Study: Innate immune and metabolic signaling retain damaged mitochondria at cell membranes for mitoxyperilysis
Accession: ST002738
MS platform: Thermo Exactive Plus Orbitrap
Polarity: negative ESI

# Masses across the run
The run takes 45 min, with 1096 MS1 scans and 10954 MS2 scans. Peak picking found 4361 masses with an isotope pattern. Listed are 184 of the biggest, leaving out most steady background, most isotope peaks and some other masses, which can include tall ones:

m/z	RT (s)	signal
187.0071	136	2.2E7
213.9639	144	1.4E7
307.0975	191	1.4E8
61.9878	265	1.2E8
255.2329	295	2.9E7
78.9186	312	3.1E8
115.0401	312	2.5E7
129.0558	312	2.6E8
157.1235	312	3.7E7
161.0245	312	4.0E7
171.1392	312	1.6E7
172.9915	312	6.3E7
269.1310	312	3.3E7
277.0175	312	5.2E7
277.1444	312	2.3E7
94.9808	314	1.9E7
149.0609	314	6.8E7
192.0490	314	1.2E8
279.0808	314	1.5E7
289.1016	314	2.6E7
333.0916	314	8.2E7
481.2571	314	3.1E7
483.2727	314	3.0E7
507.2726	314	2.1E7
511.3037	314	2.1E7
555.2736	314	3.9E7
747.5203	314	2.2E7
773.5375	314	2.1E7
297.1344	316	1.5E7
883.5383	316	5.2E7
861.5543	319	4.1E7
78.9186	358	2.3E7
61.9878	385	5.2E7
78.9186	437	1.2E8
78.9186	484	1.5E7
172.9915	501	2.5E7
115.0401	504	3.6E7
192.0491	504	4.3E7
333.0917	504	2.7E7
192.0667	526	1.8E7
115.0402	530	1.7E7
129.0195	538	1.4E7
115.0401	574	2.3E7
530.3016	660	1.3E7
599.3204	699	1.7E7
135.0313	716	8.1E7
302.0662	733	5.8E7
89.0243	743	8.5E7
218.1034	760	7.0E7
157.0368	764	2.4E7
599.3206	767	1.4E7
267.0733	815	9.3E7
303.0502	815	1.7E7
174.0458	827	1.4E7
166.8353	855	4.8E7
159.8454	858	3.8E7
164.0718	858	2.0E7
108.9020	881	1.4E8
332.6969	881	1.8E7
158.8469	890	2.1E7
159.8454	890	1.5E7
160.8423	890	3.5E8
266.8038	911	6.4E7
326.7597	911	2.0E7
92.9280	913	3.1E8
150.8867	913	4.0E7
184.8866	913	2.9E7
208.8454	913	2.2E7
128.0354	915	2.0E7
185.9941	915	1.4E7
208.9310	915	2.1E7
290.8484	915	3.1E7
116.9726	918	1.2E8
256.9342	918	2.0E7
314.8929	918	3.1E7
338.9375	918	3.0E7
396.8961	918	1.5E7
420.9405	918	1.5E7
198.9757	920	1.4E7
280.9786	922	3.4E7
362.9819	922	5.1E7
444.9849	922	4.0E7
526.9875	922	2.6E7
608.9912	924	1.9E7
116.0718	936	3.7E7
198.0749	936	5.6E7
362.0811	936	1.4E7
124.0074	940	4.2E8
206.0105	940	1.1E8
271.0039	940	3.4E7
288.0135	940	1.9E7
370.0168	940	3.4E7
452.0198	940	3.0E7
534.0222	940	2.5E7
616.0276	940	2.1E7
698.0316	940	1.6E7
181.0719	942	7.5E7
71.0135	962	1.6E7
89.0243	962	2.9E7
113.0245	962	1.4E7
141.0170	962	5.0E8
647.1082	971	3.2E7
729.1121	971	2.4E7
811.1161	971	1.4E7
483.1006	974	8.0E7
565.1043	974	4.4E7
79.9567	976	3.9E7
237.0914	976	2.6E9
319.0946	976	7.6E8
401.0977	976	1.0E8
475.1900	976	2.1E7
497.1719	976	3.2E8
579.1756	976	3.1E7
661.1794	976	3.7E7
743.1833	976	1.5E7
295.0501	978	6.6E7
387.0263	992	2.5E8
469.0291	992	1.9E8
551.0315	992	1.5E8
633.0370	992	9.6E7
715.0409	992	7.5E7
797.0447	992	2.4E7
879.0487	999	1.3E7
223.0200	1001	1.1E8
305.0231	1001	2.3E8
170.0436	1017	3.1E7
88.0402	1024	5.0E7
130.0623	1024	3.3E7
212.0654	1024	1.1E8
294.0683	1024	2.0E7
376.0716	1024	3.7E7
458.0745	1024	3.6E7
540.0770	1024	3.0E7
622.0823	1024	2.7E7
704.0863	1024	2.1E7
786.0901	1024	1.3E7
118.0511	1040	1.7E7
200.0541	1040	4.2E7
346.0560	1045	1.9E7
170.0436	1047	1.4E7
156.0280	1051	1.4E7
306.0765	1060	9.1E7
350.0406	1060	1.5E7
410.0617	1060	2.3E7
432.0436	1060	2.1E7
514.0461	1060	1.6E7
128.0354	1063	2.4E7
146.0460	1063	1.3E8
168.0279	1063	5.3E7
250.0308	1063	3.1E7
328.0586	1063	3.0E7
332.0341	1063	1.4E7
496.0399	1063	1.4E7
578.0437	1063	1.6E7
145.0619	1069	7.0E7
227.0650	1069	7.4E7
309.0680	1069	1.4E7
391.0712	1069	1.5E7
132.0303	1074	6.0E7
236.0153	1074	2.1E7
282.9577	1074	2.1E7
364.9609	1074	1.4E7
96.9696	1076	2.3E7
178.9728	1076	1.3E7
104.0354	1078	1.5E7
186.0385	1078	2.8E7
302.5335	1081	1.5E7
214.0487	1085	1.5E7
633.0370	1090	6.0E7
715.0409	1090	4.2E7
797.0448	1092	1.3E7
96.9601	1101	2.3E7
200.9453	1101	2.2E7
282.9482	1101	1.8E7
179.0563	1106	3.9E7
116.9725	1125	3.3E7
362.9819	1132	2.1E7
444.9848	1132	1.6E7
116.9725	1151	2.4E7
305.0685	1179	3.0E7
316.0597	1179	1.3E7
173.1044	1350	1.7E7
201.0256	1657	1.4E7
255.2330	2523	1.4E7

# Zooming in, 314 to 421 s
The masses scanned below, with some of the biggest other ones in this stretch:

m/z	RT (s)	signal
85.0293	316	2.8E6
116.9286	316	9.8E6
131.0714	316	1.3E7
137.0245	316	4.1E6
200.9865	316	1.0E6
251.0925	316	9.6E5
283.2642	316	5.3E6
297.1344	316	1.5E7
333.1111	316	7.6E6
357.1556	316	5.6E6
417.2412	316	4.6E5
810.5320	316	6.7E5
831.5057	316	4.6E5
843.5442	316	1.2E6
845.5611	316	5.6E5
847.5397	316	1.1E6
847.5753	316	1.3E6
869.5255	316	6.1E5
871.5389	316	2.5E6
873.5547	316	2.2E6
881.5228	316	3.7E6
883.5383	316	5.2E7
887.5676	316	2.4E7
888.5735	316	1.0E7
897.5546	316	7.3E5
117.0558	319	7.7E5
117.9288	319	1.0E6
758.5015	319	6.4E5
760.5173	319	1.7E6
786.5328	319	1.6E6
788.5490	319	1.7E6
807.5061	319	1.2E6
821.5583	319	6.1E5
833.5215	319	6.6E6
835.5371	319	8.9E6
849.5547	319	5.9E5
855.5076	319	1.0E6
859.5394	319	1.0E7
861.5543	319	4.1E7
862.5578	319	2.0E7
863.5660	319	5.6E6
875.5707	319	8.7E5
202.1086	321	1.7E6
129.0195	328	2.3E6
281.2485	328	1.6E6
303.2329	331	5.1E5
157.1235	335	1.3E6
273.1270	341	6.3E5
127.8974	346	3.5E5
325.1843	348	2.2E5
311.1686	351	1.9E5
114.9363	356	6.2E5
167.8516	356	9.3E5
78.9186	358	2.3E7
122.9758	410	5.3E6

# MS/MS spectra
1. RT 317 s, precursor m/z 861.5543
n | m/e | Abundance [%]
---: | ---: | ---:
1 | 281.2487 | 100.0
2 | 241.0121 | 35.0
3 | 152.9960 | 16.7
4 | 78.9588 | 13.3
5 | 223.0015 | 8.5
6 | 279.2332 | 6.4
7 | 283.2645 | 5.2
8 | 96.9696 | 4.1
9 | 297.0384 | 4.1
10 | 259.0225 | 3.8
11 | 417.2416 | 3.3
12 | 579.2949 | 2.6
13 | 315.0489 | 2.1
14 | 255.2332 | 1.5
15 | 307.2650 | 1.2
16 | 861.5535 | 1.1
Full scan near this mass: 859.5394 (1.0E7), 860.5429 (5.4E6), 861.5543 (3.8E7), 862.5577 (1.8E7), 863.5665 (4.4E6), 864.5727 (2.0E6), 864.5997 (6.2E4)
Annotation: The fragments point to phosphatidylinositol: PI 18:1_18:1, C45H83O13P, [M-H]-. Double-bond positions are not determined.
Peak formulas, by exact mass:
  78.9588 O3P-
  96.9696 H2O4P-
  152.9960 C3H6O5P-
  223.0015 C6H8O7P-
  241.0121 C6H10O8P-
  279.2332 C18H31O2-
  281.2487 C18H33O2-
  283.2645 C18H35O2-
  297.0384 C9H14O9P-
  861.5535 C45H82O13P- precursor

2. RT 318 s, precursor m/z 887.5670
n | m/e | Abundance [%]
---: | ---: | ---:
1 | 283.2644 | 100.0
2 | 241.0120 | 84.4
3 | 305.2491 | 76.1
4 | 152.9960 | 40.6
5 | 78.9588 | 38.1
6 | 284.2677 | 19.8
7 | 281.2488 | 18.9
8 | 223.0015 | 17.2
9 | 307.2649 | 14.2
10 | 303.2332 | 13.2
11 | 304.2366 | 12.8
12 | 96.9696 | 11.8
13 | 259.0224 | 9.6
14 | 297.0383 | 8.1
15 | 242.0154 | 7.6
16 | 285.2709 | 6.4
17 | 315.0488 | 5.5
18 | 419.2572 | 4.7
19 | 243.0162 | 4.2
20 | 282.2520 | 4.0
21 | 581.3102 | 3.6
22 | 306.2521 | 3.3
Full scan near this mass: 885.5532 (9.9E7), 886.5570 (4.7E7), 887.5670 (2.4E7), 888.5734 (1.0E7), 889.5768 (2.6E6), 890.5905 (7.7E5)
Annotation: PI 18:0_20:3, C47H85O13P, [M-H]-; phosphatidylinositol by its class-specific fragments.
Peak formulas, by exact mass:
  78.9588 O3P-
  96.9696 H2O4P-
  152.9960 C3H6O5P-
  223.0015 C6H8O7P-
  241.0120 C6H10O8P-
  259.0224 C6H12O9P-
  281.2488 C18H33O2-
  283.2644 C18H35O2-
  297.0383 C9H14O9P-
  303.2332 C20H31O2-
  305.2491 C20H33O2-
  307.2649 C20H35O2-
  315.0488 C9H16O10P-
  419.2572 C21H40O6P-

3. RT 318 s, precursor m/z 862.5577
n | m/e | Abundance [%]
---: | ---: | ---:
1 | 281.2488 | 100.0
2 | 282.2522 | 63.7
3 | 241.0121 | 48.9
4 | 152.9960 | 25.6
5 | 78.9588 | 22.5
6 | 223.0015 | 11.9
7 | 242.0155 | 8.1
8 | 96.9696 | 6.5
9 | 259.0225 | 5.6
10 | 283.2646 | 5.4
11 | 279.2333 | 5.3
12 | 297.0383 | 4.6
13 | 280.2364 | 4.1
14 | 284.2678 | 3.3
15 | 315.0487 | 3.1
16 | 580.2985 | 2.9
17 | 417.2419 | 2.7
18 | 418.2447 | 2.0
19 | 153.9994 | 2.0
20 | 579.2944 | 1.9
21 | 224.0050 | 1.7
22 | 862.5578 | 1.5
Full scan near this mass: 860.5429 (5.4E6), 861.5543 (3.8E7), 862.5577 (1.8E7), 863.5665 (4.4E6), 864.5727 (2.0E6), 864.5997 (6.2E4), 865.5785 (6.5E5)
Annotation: Likely the lipid PI 36:2 (C45H83O13P, [M-H]-). The selected precursor is its M+1 isotope peak. Confidence 0.80.

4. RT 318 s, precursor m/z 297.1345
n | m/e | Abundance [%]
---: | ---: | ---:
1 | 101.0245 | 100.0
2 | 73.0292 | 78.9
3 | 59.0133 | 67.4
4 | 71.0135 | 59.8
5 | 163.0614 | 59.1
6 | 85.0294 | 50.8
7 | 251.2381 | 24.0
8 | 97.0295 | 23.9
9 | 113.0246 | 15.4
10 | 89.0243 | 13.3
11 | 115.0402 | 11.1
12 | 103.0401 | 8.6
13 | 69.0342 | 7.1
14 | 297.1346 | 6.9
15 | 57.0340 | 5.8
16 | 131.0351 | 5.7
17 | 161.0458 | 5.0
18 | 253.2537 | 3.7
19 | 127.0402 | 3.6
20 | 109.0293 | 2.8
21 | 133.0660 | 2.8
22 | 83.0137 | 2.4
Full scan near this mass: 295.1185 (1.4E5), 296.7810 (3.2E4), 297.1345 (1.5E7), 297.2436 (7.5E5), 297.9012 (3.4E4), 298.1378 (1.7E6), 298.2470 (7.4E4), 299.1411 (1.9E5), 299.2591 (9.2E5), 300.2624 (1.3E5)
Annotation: Ion C15H21O6-, likely [M-H]- of C15H22O6; structure open. Confidence 0.99.
Peak formulas, by exact mass:
  57.0340 C3H5O-
  59.0133 C2H3O2-
  69.0342 C4H5O-
  71.0135 C3H3O2-
  73.0292 C3H5O2-
  85.0294 C4H5O2-
  89.0243 C3H5O3-
  97.0295 C5H5O2-
  101.0245 C4H5O3-
  103.0401 C4H7O3-
  113.0246 C5H5O3-
  115.0402 C5H7O3-
  131.0351 C5H7O4-
  161.0458 C6H9O5-
  163.0614 C6H11O5-
  297.1346 C15H21O6- precursor

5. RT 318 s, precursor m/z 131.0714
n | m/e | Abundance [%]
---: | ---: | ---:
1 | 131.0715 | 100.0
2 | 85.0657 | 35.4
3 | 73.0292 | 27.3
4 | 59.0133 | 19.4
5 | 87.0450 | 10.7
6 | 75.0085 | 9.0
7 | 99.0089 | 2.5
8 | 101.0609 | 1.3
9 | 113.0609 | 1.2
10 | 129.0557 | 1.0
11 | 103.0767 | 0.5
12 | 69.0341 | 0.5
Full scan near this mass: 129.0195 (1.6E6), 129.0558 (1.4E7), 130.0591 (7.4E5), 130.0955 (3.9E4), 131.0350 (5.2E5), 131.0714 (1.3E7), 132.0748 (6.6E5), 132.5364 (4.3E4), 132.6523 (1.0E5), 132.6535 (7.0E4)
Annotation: Composition C6H11O3-; not identified further. This scan alone may not settle the call. Confidence 0.98.
Peak formulas, by exact mass:
  59.0133 C2H3O2-
  73.0292 C3H5O2-
  75.0085 C2H3O3-
  85.0657 C5H9O-
  87.0450 C4H7O2-
  131.0715 C6H11O3- precursor

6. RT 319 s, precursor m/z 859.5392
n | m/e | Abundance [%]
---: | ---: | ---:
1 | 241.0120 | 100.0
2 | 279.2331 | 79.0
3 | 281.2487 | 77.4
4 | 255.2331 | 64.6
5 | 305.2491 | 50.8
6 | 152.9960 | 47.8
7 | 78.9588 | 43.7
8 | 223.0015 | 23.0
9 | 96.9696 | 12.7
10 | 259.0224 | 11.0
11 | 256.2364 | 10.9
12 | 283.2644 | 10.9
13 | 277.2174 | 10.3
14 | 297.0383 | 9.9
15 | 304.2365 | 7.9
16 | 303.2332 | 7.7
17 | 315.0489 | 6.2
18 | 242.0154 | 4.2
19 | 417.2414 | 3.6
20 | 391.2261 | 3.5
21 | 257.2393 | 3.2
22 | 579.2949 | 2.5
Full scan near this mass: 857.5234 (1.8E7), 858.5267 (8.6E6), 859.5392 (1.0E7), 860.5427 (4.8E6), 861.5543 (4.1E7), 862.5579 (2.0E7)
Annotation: Ion C45H80O13P-, likely [M-H]- of C45H81O13P; structure open. Confidence 0.99. Likely class: Glycerophospholipids.
Peak formulas, by exact mass:
  78.9588 O3P-
  96.9696 H2O4P-
  152.9960 C3H6O5P-
  223.0015 C6H8O7P-
  241.0120 C6H10O8P-
  255.2331 C16H31O2-
  259.0224 C6H12O9P-
  277.2174 C18H29O2-
  279.2331 C18H31O2-
  281.2487 C18H33O2-
  283.2644 C18H35O2-
  297.0383 C9H14O9P-
  303.2332 C20H31O2-
  305.2491 C20H33O2-
  315.0489 C9H16O10P-

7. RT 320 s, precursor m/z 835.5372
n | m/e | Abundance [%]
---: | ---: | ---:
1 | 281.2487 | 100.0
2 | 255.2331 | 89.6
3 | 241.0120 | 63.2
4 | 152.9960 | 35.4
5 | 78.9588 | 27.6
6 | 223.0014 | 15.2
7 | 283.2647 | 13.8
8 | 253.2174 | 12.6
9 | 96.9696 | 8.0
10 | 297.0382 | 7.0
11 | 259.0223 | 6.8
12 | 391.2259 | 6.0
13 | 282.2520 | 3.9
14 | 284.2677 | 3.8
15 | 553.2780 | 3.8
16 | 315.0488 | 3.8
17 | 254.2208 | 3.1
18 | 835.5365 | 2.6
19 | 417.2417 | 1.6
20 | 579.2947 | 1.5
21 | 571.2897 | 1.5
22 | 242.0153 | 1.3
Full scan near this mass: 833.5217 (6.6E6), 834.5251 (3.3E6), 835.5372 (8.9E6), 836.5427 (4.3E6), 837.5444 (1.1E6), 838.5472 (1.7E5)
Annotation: PI 16:0_18:1, C43H81O13P, [M-H]-; phosphatidylinositol by its class-specific fragments. Double-bond positions are not determined.
Peak formulas, by exact mass:
  78.9588 O3P-
  96.9696 H2O4P-
  152.9960 C3H6O5P-
  223.0014 C6H8O7P-
  241.0120 C6H10O8P-
  253.2174 C16H29O2-
  255.2331 C16H31O2-
  259.0223 C6H12O9P-
  281.2487 C18H33O2-
  283.2647 C18H35O2-
  297.0382 C9H14O9P-
  391.2259 C19H36O6P-
  835.5365 C43H80O13P- precursor

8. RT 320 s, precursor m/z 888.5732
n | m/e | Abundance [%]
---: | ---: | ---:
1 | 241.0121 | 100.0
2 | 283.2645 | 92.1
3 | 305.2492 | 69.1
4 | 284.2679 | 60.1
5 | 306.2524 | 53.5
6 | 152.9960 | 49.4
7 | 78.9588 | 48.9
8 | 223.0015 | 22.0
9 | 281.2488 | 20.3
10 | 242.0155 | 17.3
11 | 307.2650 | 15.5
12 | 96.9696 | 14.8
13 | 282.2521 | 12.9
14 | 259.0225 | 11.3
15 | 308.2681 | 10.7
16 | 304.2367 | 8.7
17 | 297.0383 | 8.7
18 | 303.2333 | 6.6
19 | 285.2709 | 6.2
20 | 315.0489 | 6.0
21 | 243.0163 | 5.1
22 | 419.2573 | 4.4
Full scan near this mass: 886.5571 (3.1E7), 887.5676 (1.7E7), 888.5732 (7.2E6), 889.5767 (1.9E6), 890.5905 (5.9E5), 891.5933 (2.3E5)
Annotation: Likely the lipid PI 38:3 (C47H85O13P, [M-H]-). The selected precursor is its M+1 isotope peak. Confidence 0.89.

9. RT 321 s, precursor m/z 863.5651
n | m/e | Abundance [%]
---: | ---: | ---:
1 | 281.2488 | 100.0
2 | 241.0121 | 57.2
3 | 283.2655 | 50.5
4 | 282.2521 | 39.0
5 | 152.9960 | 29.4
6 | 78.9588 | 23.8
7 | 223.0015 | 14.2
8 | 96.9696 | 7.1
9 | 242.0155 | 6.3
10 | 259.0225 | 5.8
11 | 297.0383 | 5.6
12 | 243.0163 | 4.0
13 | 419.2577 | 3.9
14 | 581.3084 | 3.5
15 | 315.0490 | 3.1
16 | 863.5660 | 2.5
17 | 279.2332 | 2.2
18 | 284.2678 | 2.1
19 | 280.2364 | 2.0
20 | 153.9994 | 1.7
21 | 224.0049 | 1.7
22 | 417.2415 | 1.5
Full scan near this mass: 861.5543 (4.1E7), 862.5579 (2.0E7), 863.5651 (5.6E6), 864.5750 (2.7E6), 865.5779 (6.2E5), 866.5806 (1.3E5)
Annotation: Fragments are those of a phosphatidylinositol. Mass fits PI 18:0_18:1, C45H85O13P, as [M-H]-.
Peak formulas, by exact mass:
  78.9588 O3P-
  96.9696 H2O4P-
  152.9960 C3H6O5P-
  223.0015 C6H8O7P-
  241.0121 C6H10O8P-
  259.0225 C6H12O9P-
  281.2488 C18H33O2-
  283.2655 C18H35O2-
  297.0383 C9H14O9P-
  863.5660 C45H84O13P- precursor

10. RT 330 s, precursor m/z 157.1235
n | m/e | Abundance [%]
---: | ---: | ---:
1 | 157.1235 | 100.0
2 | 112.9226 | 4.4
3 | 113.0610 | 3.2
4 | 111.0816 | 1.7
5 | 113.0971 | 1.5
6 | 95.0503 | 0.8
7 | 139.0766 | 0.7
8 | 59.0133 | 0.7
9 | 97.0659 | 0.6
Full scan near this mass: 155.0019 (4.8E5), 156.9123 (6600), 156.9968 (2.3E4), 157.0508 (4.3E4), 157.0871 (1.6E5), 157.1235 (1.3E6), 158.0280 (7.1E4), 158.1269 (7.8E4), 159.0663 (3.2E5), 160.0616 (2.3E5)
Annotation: Ion C9H17O2-, likely [M-H]- of C9H18O2; structure open. Confidence 1.00. Likely class: Fatty Acyls.
Peak formulas, by exact mass:
  59.0133 C2H3O2-
  95.0503 C6H7O-
  97.0659 C6H9O-
  111.0816 C7H11O-
  113.0610 C6H9O2-
  113.0971 C7H13O-
  157.1235 C9H17O2- precursor
Chance of each structure for C9H18O2 [M-H]-:
  Heptyl acetate, CCCCCCCOC(C)=O (0.06)
  3,4,5-trimethylhexanoic acid, CC(C)C(C)C(C)CC(=O)O (0.05)
  4-methyl-3-propan-2-ylpentanoic acid, CC(C)C(CC(=O)O)C(C)C (0.05)
  Perlargonic acid, CCCCCCCCC(=O)O (0.04)
  not listed (0.80)

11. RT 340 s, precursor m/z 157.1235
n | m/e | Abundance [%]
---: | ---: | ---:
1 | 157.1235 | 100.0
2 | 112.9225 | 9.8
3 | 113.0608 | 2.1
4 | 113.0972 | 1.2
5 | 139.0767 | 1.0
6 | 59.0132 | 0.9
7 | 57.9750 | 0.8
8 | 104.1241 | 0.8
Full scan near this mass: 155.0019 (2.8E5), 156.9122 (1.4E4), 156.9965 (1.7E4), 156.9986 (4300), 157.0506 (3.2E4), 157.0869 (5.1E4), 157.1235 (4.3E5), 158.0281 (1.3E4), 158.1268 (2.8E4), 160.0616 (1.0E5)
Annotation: Composition C9H17O2-; not identified further. This scan alone may not settle the call.

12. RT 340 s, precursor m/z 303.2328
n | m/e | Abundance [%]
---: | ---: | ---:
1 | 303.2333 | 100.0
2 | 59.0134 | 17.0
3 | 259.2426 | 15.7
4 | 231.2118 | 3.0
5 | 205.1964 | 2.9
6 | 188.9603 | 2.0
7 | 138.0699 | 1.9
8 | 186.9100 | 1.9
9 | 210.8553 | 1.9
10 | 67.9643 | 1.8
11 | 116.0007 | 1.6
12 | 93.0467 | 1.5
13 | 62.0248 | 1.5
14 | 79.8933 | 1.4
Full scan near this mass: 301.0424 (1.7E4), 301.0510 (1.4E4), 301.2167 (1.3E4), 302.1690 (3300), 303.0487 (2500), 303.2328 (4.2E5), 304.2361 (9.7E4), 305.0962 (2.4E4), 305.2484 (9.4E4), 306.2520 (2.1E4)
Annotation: Tentatively the lipid FA 20:4 (C20H32O2, [M-H]-). This scan alone may not settle the call. Confidence 0.55.
Peak formulas, by exact mass:
  59.0134 C2H3O2-
  205.1964 C15H25-
  231.2118 C17H27-
  259.2426 C19H31-
  303.2333 C20H31O2- precursor

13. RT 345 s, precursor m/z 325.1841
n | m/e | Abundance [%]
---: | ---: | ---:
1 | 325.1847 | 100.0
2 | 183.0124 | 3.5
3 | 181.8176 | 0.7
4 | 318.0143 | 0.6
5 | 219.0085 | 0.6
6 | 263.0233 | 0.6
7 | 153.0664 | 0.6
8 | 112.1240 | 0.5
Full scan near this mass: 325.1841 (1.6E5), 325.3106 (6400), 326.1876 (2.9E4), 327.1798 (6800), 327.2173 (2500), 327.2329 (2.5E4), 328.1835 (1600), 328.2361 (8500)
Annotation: Ion formula probably C18H29O3S-.

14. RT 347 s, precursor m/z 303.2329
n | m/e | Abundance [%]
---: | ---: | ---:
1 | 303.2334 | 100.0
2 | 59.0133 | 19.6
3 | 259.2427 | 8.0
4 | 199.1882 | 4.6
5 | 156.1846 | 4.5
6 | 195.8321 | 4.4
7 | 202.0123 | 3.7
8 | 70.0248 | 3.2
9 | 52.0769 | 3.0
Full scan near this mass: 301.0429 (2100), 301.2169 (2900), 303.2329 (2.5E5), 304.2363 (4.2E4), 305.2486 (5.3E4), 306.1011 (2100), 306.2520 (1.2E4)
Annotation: Tentatively the lipid FA 20:4 (C20H32O2, [M-H]-). Confidence 0.59.
Peak formulas, by exact mass:
  59.0133 C2H3O2-
  259.2427 C19H31-
  303.2334 C20H31O2- precursor

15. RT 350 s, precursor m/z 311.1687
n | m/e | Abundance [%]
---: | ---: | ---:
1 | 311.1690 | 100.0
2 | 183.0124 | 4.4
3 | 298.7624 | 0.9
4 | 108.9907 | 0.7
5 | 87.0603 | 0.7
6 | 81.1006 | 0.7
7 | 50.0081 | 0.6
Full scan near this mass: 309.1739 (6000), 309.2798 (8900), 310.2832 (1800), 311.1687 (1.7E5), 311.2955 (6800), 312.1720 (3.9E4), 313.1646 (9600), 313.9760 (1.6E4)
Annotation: [M-H]- of C17H28O3S; a weak lead is C11-LAS, CCCCCCC(CCCC)c1ccc(S(=O)(=O)O)cc1 or something close to it. Confidence 0.61.
Peak formulas, by exact mass:
  183.0124 C8H7O3S-
  311.1690 C17H27O3S- precursor
Chance of each structure for C17H28O3S [M-H]-:
  C11-LAS, CCCCCCC(CCCC)c1ccc(S(=O)(=O)O)cc1 (0.23)
  4-undecan-3-ylbenzenesulfonic acid, CCCCCCCCC(CC)c1ccc(S(=O)(=O)O)cc1 (0.09)
  4-undecylbenzenesulfonic acid, CCCCCCCCCCCc1ccc(S(=O)(=O)O)cc1 (0.05)
  not listed (0.63)

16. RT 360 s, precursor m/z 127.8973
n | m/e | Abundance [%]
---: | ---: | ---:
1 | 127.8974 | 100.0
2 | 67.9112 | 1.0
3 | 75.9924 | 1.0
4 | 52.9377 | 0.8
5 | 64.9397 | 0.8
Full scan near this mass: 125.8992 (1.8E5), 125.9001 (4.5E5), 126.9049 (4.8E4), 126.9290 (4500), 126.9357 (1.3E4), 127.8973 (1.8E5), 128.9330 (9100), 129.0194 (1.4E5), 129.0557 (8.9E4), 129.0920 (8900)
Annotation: Likely inorganic or metal-containing ion. Confidence 0.65.

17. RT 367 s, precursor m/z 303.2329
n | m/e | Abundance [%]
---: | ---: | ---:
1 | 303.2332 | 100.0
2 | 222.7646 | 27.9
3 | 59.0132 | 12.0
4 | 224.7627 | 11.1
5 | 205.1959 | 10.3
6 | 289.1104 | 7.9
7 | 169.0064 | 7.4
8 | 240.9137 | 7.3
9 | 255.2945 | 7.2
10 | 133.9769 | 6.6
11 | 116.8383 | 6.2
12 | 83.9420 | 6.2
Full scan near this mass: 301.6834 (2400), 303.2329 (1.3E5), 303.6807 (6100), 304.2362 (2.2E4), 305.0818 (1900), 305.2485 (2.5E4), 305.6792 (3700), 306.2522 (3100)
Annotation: Ion formula probably C20H31O2-.

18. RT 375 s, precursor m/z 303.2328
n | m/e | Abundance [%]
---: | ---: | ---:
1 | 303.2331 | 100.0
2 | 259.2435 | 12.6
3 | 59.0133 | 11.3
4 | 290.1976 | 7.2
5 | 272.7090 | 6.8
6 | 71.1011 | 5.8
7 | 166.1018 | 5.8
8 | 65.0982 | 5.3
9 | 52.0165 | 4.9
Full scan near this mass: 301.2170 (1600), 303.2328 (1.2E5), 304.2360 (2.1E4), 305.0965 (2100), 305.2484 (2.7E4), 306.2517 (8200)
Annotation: Ion C20H31O2-, likely [M-H]- of C20H32O2; structure open.

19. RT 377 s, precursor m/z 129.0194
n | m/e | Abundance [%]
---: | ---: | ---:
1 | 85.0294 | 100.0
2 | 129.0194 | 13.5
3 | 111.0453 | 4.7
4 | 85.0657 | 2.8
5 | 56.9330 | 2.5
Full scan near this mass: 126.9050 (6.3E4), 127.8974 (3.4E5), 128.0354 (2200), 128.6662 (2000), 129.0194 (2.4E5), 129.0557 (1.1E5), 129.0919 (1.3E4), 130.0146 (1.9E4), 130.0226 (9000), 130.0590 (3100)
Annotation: Ion C5H5O4-, likely [M-H]- of C5H6O4; structure open. Confidence 0.99.
Peak formulas, by exact mass:
  85.0294 C4H5O2-
  129.0194 C5H5O4- precursor
Chance of each structure for C5H6O4 [M-H]-:
  Itaconic acid, C=C(CC(=O)O)C(=O)O (0.20)
  3-hydroxy-4-oxopent-2-enoic acid, CC(=O)C(O)=CC(=O)O (0.04)
  not listed (0.76)

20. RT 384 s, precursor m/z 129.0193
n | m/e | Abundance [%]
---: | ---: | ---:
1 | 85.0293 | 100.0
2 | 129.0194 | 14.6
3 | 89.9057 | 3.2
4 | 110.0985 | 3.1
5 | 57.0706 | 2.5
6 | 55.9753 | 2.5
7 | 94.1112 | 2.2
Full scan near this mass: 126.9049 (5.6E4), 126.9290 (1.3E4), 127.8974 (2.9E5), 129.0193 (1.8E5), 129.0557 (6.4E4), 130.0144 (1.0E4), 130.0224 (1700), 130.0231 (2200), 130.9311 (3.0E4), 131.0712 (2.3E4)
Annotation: Ion C5H5O4-, likely [M-H]- of C5H6O4; structure open. Confidence 0.95.
Peak formulas, by exact mass:
  85.0293 C4H5O2-
  129.0194 C5H5O4- precursor

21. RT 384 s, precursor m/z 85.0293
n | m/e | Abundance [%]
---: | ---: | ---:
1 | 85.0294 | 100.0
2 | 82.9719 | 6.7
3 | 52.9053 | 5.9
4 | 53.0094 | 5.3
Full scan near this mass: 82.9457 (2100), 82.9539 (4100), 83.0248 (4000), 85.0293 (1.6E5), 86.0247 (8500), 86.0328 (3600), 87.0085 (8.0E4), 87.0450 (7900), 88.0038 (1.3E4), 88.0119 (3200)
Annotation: Ion formula probably C4H5O2-. May be an in-source fragment.

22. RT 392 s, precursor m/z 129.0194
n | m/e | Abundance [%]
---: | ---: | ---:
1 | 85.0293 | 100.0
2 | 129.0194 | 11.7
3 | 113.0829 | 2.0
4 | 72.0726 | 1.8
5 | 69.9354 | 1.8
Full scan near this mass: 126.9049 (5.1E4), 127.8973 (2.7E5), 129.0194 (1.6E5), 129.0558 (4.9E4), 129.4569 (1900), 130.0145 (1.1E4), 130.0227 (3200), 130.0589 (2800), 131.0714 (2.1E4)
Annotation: Ion C5H5O4-, likely [M-H]- of C5H6O4; structure open. Confidence 0.86.
Peak formulas, by exact mass:
  85.0293 C4H5O2-
  129.0194 C5H5O4- precursor

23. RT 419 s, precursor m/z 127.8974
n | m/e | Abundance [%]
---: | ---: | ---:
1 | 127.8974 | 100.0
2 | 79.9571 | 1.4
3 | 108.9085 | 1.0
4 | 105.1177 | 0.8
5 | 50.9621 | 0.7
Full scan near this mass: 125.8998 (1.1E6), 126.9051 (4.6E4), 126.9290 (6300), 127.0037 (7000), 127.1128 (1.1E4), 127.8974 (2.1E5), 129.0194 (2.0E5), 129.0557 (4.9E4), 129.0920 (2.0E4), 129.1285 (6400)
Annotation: Likely inorganic or metal-containing ion. Confidence 0.65.

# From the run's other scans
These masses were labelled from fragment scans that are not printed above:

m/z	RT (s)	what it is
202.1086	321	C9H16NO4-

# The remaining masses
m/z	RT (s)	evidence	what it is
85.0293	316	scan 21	tentatively C4H5O2-
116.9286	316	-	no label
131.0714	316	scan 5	probably C6H11O3-
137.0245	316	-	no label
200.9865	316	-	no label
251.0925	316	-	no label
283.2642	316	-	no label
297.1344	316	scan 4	probably C15H22O6 [M-H]-
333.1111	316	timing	probably [M+Cl]- of the molecule that gives 297.1344 (C15H22O6)
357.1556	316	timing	probably [M+CH3COO]- of the molecule that gives 297.1344 (C15H22O6)
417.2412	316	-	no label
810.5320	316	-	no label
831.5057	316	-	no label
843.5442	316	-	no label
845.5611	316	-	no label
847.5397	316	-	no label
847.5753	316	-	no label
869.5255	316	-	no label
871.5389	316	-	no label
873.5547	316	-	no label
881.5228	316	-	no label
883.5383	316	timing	probably [M+Na-2H]- of the molecule that gives 861.5543 (PI 18:1_18:1)
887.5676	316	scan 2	PI 18:0_20:3, C47H85O13P [M-H]-
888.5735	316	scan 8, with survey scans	probably an isotope peak of 885.5534
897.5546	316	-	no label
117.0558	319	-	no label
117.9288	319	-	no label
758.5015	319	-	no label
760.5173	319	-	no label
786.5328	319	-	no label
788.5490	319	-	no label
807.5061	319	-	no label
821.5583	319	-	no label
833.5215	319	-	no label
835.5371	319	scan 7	PI 16:0_18:1, C43H81O13P [M-H]-
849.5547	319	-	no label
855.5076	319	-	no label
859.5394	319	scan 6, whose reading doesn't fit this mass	no label
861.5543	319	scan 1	PI 18:1_18:1, C45H83O13P [M-H]-
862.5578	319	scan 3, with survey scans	probably an isotope peak of 861.5543
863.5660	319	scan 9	PI 18:0_18:1, C45H85O13P [M-H]-
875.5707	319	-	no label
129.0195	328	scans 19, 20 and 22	probably C5H6O4 [M-H]-
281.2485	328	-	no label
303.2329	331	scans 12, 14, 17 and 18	tentatively FA 20:4, C20H32O2 [M-H]-
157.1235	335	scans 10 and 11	probably C9H18O2 [M-H]-
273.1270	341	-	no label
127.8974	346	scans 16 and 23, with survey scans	probably an isotope peak of 125.8999
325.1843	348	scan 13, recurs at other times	tentatively C18H29O3S- (perhaps background, or a peak's tail)
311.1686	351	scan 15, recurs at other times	tentatively C11-LAS or an isomer, C17H28O3S [M-H]-, usually a lab contaminant (perhaps background, or a peak's tail)
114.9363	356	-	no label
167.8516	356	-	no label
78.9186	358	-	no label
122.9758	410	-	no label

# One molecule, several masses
- At 316 s, 3 masses probably come from one molecule, C15H22O6: 297.1344 [M-H]-, 357.1556 [M+CH3COO]- and 333.1111 [M+Cl]-.
- At 319 s, 2 masses probably come from one molecule, PI 18:1_18:1 (C45H83O13P): 861.5543 [M-H]- and 883.5383 [M+Na-2H]-.